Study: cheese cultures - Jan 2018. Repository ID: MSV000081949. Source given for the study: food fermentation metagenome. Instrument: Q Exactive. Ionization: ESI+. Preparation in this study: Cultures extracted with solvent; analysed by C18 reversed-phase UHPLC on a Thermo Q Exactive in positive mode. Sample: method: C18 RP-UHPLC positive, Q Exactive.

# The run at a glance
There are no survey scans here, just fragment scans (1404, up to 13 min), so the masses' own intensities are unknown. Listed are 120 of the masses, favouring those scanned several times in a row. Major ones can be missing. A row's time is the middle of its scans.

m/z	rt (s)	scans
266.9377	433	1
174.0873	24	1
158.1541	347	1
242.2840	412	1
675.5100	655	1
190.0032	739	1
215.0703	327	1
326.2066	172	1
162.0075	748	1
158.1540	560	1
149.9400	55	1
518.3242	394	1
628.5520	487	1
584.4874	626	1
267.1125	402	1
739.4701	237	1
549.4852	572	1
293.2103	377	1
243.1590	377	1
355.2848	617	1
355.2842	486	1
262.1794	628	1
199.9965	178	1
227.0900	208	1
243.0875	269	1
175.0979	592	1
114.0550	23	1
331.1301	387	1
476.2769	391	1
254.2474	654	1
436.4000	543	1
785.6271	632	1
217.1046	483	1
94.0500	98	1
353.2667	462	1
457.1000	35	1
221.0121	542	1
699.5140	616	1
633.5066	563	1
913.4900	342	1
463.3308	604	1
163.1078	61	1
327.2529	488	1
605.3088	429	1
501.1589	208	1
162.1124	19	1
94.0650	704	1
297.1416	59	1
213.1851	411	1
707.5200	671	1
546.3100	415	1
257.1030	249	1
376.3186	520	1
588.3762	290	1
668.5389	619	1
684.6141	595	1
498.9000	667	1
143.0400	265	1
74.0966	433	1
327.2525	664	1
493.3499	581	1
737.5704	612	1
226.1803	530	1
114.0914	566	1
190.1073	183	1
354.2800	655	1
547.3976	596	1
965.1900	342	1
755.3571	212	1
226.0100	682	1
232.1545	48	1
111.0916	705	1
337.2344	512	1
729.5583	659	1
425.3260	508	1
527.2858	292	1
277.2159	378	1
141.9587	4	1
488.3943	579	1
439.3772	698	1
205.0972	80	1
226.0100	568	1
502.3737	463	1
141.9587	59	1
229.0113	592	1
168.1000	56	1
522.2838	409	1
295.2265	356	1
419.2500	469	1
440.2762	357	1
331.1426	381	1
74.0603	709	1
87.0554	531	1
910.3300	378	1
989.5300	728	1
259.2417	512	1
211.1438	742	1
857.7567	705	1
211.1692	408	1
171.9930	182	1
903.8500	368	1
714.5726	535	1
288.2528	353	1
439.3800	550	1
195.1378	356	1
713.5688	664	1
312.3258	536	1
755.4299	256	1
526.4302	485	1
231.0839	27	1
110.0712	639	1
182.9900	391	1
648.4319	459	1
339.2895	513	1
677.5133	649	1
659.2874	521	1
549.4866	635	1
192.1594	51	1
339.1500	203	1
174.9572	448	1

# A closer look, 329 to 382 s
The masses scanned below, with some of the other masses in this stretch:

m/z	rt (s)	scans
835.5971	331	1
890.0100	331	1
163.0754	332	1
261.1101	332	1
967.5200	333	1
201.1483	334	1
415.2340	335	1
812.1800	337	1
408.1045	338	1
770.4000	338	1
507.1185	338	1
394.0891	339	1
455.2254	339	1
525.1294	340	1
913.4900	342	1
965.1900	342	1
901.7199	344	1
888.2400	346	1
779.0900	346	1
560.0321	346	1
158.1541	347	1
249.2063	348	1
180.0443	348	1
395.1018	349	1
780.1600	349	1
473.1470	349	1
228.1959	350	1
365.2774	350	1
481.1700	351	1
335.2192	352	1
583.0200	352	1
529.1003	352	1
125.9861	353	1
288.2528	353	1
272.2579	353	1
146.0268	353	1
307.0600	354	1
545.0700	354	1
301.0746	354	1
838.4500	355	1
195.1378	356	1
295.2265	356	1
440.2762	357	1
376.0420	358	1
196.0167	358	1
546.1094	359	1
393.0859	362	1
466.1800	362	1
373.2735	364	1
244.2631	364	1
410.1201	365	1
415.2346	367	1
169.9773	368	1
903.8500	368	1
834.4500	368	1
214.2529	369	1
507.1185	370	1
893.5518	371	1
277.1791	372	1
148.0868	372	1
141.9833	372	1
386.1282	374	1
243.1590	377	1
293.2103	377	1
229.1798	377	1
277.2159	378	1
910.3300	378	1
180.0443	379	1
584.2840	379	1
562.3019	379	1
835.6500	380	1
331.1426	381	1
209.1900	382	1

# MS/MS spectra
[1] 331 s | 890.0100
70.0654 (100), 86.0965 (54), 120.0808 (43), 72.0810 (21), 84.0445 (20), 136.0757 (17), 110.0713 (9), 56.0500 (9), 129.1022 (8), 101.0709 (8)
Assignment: Small ions: 136.0757 C8H10NO+, 129.1022 C6H13N2O+, 120.0808 C8H10N+, 110.0713 C5H8N3+, 101.0709 C4H9N2O+, 86.0965 C5H12N+, 84.0445 C4H6NO+, 72.0810 C4H10N+, 70.0654 C4H8N+, 56.0500 C3H6N+. Often a marker: 136.0757 (tyrosine immonium), 120.0808 (phenylalanine immonium), 86.0965 (leucine or isoleucine immonium); isomers are possible. No formula scored well. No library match.

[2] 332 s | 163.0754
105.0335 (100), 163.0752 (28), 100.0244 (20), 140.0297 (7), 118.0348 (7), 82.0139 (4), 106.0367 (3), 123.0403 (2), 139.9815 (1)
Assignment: Composition C10H11O2+; not identified further. Confidence 0.98.
Assigned peaks:
105.0335 = C7H5O+ loss of C3H6O
163.0752 = precursor

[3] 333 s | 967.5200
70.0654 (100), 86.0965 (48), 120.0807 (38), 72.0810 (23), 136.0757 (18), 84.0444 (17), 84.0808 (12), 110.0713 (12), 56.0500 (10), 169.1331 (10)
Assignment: Small ions: 136.0757 C8H10NO+, 120.0807 C8H10N+, 110.0713 C5H8N3+, 86.0965 C5H12N+, 84.0808 C5H10N+, 84.0444 C4H6NO+, 72.0810 C4H10N+, 70.0654 C4H8N+, 56.0500 C3H6N+. Often a marker: 136.0757 (tyrosine immonium), 120.0807 (phenylalanine immonium), 86.0965 (leucine or isoleucine immonium); isomers are possible. No formula scored well. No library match.

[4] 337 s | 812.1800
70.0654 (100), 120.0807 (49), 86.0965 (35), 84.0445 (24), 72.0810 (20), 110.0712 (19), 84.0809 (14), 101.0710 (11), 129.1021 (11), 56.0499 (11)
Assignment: Small ions: 129.1021 C6H13N2O+, 120.0807 C8H10N+, 110.0712 C5H8N3+, 101.0710 C4H9N2O+, 86.0965 C5H12N+, 84.0809 C5H10N+, 84.0445 C4H6NO+, 72.0810 C4H10N+, 70.0654 C4H8N+, 56.0499 C3H6N+. Often a marker: 120.0807 (phenylalanine immonium), 110.0712 (histidine immonium), 86.0965 (leucine or isoleucine immonium); isomers are possible. No formula scored well. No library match.

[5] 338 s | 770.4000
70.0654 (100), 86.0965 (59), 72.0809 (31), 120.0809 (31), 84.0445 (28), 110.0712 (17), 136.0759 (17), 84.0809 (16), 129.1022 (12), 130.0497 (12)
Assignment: Small ions: 136.0759 C8H10NO+, 130.0497 C5H8NO3+, 129.1022 C6H13N2O+, 120.0809 C8H10N+, 110.0712 C5H8N3+, 86.0965 C5H12N+, 84.0809 C5H10N+, 84.0445 C4H6NO+, 72.0809 C4H10N+, 70.0654 C4H8N+. Often a marker: 136.0759 (tyrosine immonium), 120.0809 (phenylalanine immonium), 110.0712 (histidine immonium); isomers are possible. No formula scored well. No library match.

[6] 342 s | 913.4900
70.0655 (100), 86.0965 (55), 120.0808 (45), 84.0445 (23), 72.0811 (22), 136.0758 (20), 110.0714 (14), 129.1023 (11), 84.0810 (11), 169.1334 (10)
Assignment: Small ions: 169.1334 C9H17N2O+, 136.0758 C8H10NO+, 129.1023 C6H13N2O+, 120.0808 C8H10N+, 110.0714 C5H8N3+, 86.0965 C5H12N+, 84.0810 C5H10N+, 84.0445 C4H6NO+, 72.0811 C4H10N+, 70.0655 C4H8N+. Often a marker: 136.0758 (tyrosine immonium), 120.0808 (phenylalanine immonium), 86.0965 (leucine or isoleucine immonium); isomers are possible. No formula scored well. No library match.

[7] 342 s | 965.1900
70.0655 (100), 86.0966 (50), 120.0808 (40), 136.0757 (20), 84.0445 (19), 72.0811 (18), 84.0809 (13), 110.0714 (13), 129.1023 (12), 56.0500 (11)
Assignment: Small ions: 136.0757 C8H10NO+, 129.1023 C6H13N2O+, 120.0808 C8H10N+, 110.0714 C5H8N3+, 86.0966 C5H12N+, 84.0809 C5H10N+, 84.0445 C4H6NO+, 72.0811 C4H10N+, 70.0655 C4H8N+, 56.0500 C3H6N+. Often a marker: 136.0757 (tyrosine immonium), 120.0808 (phenylalanine immonium), 86.0966 (leucine or isoleucine immonium); isomers are possible. No formula scored well. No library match.

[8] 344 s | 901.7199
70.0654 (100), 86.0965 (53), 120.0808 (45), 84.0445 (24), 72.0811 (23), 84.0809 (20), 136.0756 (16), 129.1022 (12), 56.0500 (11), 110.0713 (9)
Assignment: Small ions: 136.0756 C8H10NO+, 129.1022 C6H13N2O+, 120.0808 C8H10N+, 110.0713 C5H8N3+, 86.0965 C5H12N+, 84.0809 C5H10N+, 84.0445 C4H6NO+, 72.0811 C4H10N+, 70.0654 C4H8N+, 56.0500 C3H6N+. Often a marker: 136.0756 (tyrosine immonium), 120.0808 (phenylalanine immonium), 86.0965 (leucine or isoleucine immonium); isomers are possible. No formula scored well. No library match.

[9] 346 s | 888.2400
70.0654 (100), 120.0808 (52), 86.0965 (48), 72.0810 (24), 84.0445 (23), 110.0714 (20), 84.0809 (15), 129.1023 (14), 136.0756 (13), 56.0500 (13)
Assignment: Small ions: 136.0756 C8H10NO+, 129.1023 C6H13N2O+, 120.0808 C8H10N+, 110.0714 C5H8N3+, 86.0965 C5H12N+, 84.0809 C5H10N+, 84.0445 C4H6NO+, 72.0810 C4H10N+, 70.0654 C4H8N+, 56.0500 C3H6N+. Often a marker: 120.0808 (phenylalanine immonium), 110.0714 (histidine immonium), 86.0965 (leucine or isoleucine immonium); isomers are possible. No formula scored well. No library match.

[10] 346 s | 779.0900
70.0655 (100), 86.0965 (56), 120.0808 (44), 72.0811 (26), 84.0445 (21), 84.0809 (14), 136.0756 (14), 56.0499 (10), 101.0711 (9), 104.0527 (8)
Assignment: Small ions: 136.0756 C8H10NO+, 120.0808 C8H10N+, 101.0711 C4H9N2O+, 86.0965 C5H12N+, 84.0809 C5H10N+, 84.0445 C4H6NO+, 72.0811 C4H10N+, 70.0655 C4H8N+, 56.0499 C3H6N+. Often a marker: 120.0808 (phenylalanine immonium), 86.0965 (leucine or isoleucine immonium), 84.0445 (glutamate or glutamine fragment); isomers are possible. No formula scored well. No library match.

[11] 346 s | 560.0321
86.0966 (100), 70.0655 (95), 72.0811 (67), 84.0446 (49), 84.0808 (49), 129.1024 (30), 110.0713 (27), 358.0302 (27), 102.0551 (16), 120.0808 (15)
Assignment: Small ions: 129.1024 C6H13N2O+, 120.0808 C8H10N+, 110.0713 C5H8N3+, 102.0551 C4H8NO2+, 86.0966 C5H12N+, 84.0808 C5H10N+, 84.0446 C4H6NO+, 72.0811 C4H10N+, 70.0655 C4H8N+. Often a marker: 120.0808 (phenylalanine immonium), 110.0713 (histidine immonium), 86.0966 (leucine or isoleucine immonium); isomers are possible. No formula scored well. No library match.

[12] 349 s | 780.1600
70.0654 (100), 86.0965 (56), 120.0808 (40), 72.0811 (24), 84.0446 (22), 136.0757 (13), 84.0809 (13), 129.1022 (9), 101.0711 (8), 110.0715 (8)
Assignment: Small ions: 136.0757 C8H10NO+, 129.1022 C6H13N2O+, 120.0808 C8H10N+, 110.0715 C5H8N3+, 101.0711 C4H9N2O+, 86.0965 C5H12N+, 84.0809 C5H10N+, 84.0446 C4H6NO+, 72.0811 C4H10N+, 70.0654 C4H8N+. Often a marker: 120.0808 (phenylalanine immonium), 86.0965 (leucine or isoleucine immonium), 84.0446 (glutamate or glutamine fragment); isomers are possible. No formula scored well. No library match.

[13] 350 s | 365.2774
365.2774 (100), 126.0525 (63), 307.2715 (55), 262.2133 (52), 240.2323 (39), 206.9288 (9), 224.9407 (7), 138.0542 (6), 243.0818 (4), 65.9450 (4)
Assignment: [M+Na]+ of C19H38N2O3: Lauramidopropyl betaine, CCCCCCCCCCCC(=O)NCCC[N+](C)(C)CC(=O)[O-], or an isomer much like it. Confidence 0.93. Likely class: Carboxylic acids and derivatives.
Assigned peaks:
126.0525 = C4H9NNaO2+
138.0542 = C7H8NO2+
240.2323 = C15H30NO+
262.2133 = C15H29NNaO+
307.2715 = C17H36N2NaO+ loss of C2H2O2
365.2774 = precursor

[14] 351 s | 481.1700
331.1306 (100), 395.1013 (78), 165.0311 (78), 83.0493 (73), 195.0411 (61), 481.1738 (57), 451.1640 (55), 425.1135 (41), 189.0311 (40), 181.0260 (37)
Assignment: Small ions: 83.0493 C5H7O+. No formula scored well. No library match.

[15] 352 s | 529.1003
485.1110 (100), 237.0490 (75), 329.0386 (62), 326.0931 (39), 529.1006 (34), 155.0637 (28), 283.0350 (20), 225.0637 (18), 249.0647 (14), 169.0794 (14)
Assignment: Likely formula C22H26N4O4S3 ([M+Na]+, ion C22H26N4NaO4S3+). Confidence 0.92.
Assigned peaks:
155.0637 = C7H11N2S+
169.0794 = C8H13N2S+
225.0637 = C11H10N2NaO2+
249.0647 = C7H13N4O4S+
283.0350 = C15H11N2S2+
326.0931 = C15H17N3NaO2S+
485.1110 = C21H26N4NaO2S3+ loss of CO2
529.1006 = precursor

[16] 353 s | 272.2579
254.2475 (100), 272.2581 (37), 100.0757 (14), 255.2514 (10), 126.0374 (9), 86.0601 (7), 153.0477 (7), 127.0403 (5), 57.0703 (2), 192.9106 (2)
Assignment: Likely formula C16H33NO2 ([M+H]+, ion C16H34NO2+). Confidence 0.80.
Assigned peaks:
86.0601 = C4H8NO+
100.0757 = C5H10NO+
254.2475 = C16H32NO+ loss of H2O
272.2581 = precursor
Structure candidates for C16H33NO2 [M+H]+, most likely first:
CCCCCCCCCCCCN1CCOC(O)C1 (in silico), p=11%
something else, p=89%

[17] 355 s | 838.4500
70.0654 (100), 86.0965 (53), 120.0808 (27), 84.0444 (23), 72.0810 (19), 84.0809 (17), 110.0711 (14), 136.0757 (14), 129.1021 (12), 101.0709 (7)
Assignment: Small ions: 136.0757 C8H10NO+, 129.1021 C6H13N2O+, 120.0808 C8H10N+, 110.0711 C5H8N3+, 101.0709 C4H9N2O+, 86.0965 C5H12N+, 84.0809 C5H10N+, 84.0444 C4H6NO+, 72.0810 C4H10N+, 70.0654 C4H8N+. Often a marker: 120.0808 (phenylalanine immonium), 86.0965 (leucine or isoleucine immonium), 84.0809 (lysine or pipecolate immonium); isomers are possible. No formula scored well. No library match.

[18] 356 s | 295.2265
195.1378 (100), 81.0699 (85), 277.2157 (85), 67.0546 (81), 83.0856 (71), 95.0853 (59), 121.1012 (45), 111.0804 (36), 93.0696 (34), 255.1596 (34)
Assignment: Composition C18H31O3+; not identified further. Confidence 1.00.
Assigned peaks:
67.0546 = C5H7+
81.0699 = C6H9+
83.0856 = C6H11+
93.0696 = C7H9+
95.0853 = C7H11+
111.0804 = C7H11O+
121.1012 = C9H13+
195.1378 = C12H19O2+
277.2157 = C18H29O2+ loss of H2O

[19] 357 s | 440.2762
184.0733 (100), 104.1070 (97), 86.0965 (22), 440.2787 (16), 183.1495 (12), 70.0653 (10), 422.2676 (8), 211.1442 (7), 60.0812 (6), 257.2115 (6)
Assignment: Fragments are those of a lysophosphatidylcholine. Mass fits LPC 12:0, C20H42NO7P, as [M+H]+.
Assigned peaks:
60.0812 = C3H10N+
70.0653 = C4H8N+
86.0965 = C5H12N+
104.1070 = C5H14NO+
184.0733 = C5H15NO4P+
257.2115 = C15H29O3+
422.2676 = C20H41NO6P+ loss of H2O
440.2787 = precursor

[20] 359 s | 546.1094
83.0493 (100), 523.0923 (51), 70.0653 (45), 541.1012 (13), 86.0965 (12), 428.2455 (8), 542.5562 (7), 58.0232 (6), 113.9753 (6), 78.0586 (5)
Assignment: Small ions: 86.0965 C5H12N+, 83.0493 C5H7O+, 70.0653 C4H8N+. Often a marker: 70.0653 (proline immonium); isomers are possible. No formula scored well. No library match.

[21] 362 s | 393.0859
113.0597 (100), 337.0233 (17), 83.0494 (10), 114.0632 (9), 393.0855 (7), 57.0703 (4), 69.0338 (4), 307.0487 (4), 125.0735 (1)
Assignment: Neutral losses: C4H8 to 337.0233. Small ions: 113.0597 C6H9O2+, 83.0494 C5H7O+. No formula scored well. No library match.

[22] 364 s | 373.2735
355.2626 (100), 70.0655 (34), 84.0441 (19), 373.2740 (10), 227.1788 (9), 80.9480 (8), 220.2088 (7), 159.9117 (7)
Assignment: Neutral losses: H2O to 355.2626. Small ions: 84.0441 C4H6NO+, 70.0655 C4H8N+. Often a marker: 84.0441 (glutamate or glutamine fragment), 70.0655 (proline immonium); isomers are possible. No formula scored well. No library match.

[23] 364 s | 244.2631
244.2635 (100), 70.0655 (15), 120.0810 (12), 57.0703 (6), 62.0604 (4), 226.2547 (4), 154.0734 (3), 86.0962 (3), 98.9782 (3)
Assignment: Likely formula C15H33NO ([M+H]+, ion C15H34NO+). Confidence 0.87.
Assigned peaks:
57.0703 = C4H9+
62.0604 = C2H8NO+
70.0655 = C4H8N+
86.0962 = C5H12N+
244.2635 = precursor

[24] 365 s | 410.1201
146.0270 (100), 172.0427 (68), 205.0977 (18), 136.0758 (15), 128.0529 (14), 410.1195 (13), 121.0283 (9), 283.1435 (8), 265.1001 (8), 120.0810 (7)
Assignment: Likely formula C18H23N3O4S2 ([M+H]+, ion C18H24N3O4S2+). Confidence 0.94.
Assigned peaks:
120.0810 = C8H10N+
121.0283 = C7H5O2+
128.0529 = C6H10NS+
136.0758 = C8H10NO+
146.0270 = C5H8NO2S+
172.0427 = C7H10NO2S+
205.0977 = C11H13N2O2+
265.1001 = C13H17N2O2S+
283.1435 = C17H19N2O2+
410.1195 = precursor

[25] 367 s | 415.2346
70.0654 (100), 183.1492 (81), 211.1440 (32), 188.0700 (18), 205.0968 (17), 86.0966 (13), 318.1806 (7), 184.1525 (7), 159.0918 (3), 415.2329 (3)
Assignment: Likely formula C22H30N4O4 ([M+H]+, ion C22H31N4O4+). Confidence 1.00.
Assigned peaks:
70.0654 = C4H8N+
86.0966 = C5H12N+
183.1492 = C10H19N2O+
188.0700 = C11H10NO2+
205.0968 = C11H13N2O2+
211.1440 = C11H19N2O2+
318.1806 = C17H24N3O3+ loss of C5H7NO
415.2329 = precursor
Structure candidates for C22H30N4O4 [M+H]+, most likely first:
CC(C)CC(NC(=O)C1CCCN1)C(=O)NC(Cc1c[nH]c2ccccc12)C(=O)O, p=23%
CCC(C)C(NC(=O)C1CCCN1)C(=O)NC(Cc1c[nH]c2ccccc12)C(=O)O, p=10%
something else, p=67%

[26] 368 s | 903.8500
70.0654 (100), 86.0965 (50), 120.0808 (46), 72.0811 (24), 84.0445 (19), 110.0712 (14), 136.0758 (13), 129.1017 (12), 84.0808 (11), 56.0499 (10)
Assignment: Small ions: 136.0758 C8H10NO+, 120.0808 C8H10N+, 110.0712 C5H8N3+, 86.0965 C5H12N+, 84.0808 C5H10N+, 84.0445 C4H6NO+, 72.0811 C4H10N+, 70.0654 C4H8N+, 56.0499 C3H6N+. Often a marker: 120.0808 (phenylalanine immonium), 86.0965 (leucine or isoleucine immonium), 84.0445 (glutamate or glutamine fragment); isomers are possible. No formula scored well. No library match.

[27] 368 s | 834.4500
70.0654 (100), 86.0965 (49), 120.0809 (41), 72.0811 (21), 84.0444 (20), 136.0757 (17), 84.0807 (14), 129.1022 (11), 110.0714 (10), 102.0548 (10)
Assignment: Small ions: 136.0757 C8H10NO+, 129.1022 C6H13N2O+, 120.0809 C8H10N+, 110.0714 C5H8N3+, 102.0548 C4H8NO2+, 86.0965 C5H12N+, 84.0807 C5H10N+, 84.0444 C4H6NO+, 72.0811 C4H10N+, 70.0654 C4H8N+. Often a marker: 136.0757 (tyrosine immonium), 120.0809 (phenylalanine immonium), 86.0965 (leucine or isoleucine immonium); isomers are possible. No formula scored well. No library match.

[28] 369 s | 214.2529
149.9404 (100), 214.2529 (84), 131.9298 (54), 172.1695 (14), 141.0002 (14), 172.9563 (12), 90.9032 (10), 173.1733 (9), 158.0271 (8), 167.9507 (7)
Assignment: Best ion formula, uncertain: C14H32N+. Some main peaks are unassigned, so the spectrum may be mixed.

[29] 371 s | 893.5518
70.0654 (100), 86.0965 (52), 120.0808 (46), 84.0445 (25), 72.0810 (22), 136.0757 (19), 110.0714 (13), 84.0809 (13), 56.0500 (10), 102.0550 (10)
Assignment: Small ions: 136.0757 C8H10NO+, 120.0808 C8H10N+, 110.0714 C5H8N3+, 102.0550 C4H8NO2+, 86.0965 C5H12N+, 84.0809 C5H10N+, 84.0445 C4H6NO+, 72.0810 C4H10N+, 70.0654 C4H8N+, 56.0500 C3H6N+. Often a marker: 136.0757 (tyrosine immonium), 120.0808 (phenylalanine immonium), 86.0965 (leucine or isoleucine immonium); isomers are possible. No formula scored well. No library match.

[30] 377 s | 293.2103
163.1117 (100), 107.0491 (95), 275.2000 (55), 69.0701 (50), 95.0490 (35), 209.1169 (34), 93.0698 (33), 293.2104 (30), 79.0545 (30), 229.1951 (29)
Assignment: Composition C18H29O3+; not identified further. Confidence 1.00.
Assigned peaks:
69.0701 = C5H9+
79.0545 = C6H7+
93.0698 = C7H9+
95.0490 = C6H7O+
107.0491 = C7H7O+
163.1117 = C11H15O+
209.1169 = C12H17O3+ loss of C6H12
229.1951 = C17H25+ loss of CH2O2 + H2O
275.2000 = C18H27O2+ loss of H2O
293.2104 = precursor

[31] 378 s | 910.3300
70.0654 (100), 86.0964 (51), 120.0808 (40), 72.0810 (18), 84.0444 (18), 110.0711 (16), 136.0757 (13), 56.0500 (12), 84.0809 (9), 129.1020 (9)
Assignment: Small ions: 136.0757 C8H10NO+, 129.1020 C6H13N2O+, 120.0808 C8H10N+, 110.0711 C5H8N3+, 86.0964 C5H12N+, 84.0809 C5H10N+, 84.0444 C4H6NO+, 72.0810 C4H10N+, 70.0654 C4H8N+, 56.0500 C3H6N+. Often a marker: 120.0808 (phenylalanine immonium), 110.0711 (histidine immonium), 86.0964 (leucine or isoleucine immonium); isomers are possible. No formula scored well. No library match.

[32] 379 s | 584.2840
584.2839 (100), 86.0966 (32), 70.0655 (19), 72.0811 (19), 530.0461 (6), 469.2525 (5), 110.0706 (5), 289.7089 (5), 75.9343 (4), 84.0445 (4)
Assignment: Likely formula C31H39N5O5 ([M+Na]+, ion C31H39N5NaO5+). Another ion of the same compound would help confirm this. Confidence 0.92.
Assigned peaks:
70.0655 = C4H8N+
72.0811 = C4H10N+
84.0445 = C4H6NO+
86.0966 = C5H12N+
110.0706 = C5H8N3+
584.2839 = precursor

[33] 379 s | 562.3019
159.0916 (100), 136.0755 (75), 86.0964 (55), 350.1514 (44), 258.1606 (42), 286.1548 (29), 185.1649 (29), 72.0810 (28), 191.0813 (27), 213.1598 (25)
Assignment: Comes out with scan 32, and together they fit one molecule, C31H39N5O5, as [M+Na]+ there and [M+H]+ here. So this ion is probably C31H40N5O5+.
Assigned peaks:
72.0810 = C4H10N+
86.0964 = C5H12N+
136.0755 = C8H10NO+
159.0916 = C10H11N2+
185.1649 = C10H21N2O+
191.0813 = C10H11N2O2+
213.1598 = C11H21N2O2+
258.1606 = C15H20N3O+
286.1548 = C16H20N3O2+

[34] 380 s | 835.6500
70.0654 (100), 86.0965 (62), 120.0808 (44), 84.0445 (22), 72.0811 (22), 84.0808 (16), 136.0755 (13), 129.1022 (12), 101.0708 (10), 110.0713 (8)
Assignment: Small ions: 136.0755 C8H10NO+, 129.1022 C6H13N2O+, 120.0808 C8H10N+, 110.0713 C5H8N3+, 101.0708 C4H9N2O+, 86.0965 C5H12N+, 84.0808 C5H10N+, 84.0445 C4H6NO+, 72.0811 C4H10N+, 70.0654 C4H8N+. Often a marker: 120.0808 (phenylalanine immonium), 86.0965 (leucine or isoleucine immonium), 84.0808 (lysine or pipecolate immonium); isomers are possible. No formula scored well. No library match.

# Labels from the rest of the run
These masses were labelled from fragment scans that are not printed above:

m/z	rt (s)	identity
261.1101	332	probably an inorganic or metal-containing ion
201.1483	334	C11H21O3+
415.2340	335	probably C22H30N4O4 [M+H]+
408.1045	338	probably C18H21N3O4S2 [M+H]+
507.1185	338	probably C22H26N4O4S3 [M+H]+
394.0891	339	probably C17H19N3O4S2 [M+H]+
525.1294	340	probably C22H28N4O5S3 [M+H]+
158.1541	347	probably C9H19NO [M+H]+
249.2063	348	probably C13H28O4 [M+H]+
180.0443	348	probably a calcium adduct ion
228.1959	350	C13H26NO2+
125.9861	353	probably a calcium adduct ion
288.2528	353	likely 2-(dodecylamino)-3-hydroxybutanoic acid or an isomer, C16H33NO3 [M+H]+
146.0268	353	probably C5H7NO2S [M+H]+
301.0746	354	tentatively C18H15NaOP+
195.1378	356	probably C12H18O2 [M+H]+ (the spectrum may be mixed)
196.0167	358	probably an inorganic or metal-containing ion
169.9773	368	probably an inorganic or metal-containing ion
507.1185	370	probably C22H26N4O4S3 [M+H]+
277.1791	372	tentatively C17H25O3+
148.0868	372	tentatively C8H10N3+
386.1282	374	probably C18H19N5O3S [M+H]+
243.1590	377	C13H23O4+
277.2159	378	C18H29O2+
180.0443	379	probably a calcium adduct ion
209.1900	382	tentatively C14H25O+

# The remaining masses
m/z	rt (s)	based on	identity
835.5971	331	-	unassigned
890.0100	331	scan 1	unassigned
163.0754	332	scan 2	C10H11O2+
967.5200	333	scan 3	unassigned
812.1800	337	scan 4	unassigned
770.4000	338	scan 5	unassigned
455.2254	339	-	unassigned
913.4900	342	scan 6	unassigned
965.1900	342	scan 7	unassigned
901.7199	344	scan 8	unassigned
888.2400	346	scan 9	unassigned
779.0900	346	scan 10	unassigned
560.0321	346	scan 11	unassigned
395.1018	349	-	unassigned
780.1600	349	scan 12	unassigned
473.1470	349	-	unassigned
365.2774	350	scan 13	Lauramidopropyl betaine or an isomer, C19H38N2O3 [M+Na]+, usually a lab contaminant
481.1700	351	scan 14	unassigned
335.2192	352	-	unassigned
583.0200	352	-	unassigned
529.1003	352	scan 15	probably C22H26N4O4S3 [M+Na]+
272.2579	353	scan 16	probably C16H33NO2 [M+H]+
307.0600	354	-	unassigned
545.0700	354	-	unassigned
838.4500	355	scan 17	unassigned
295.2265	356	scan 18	C18H31O3+
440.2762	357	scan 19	LPC 12:0, C20H42NO7P [M+H]+
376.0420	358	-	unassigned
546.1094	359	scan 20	unassigned
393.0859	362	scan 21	unassigned
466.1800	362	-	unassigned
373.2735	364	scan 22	unassigned
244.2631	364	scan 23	probably C15H33NO [M+H]+
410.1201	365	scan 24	probably C18H23N3O4S2 [M+H]+
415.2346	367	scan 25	probably C22H30N4O4 [M+H]+
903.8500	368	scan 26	unassigned
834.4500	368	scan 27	unassigned
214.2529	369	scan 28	tentatively C14H32N+ (the spectrum may be mixed)
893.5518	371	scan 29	unassigned
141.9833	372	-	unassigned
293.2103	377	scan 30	C18H29O3+
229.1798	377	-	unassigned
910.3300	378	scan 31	unassigned
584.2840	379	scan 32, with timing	probably [M+Na]+ of the molecule that gives 562.3019 (C31H39N5O5)
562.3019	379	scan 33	probably C31H39N5O5 [M+H]+
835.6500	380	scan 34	unassigned
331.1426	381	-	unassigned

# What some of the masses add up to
- At 379 s, 2 masses probably come from one molecule, C31H39N5O5: 562.3019 [M+H]+ and 584.2840 [M+Na]+.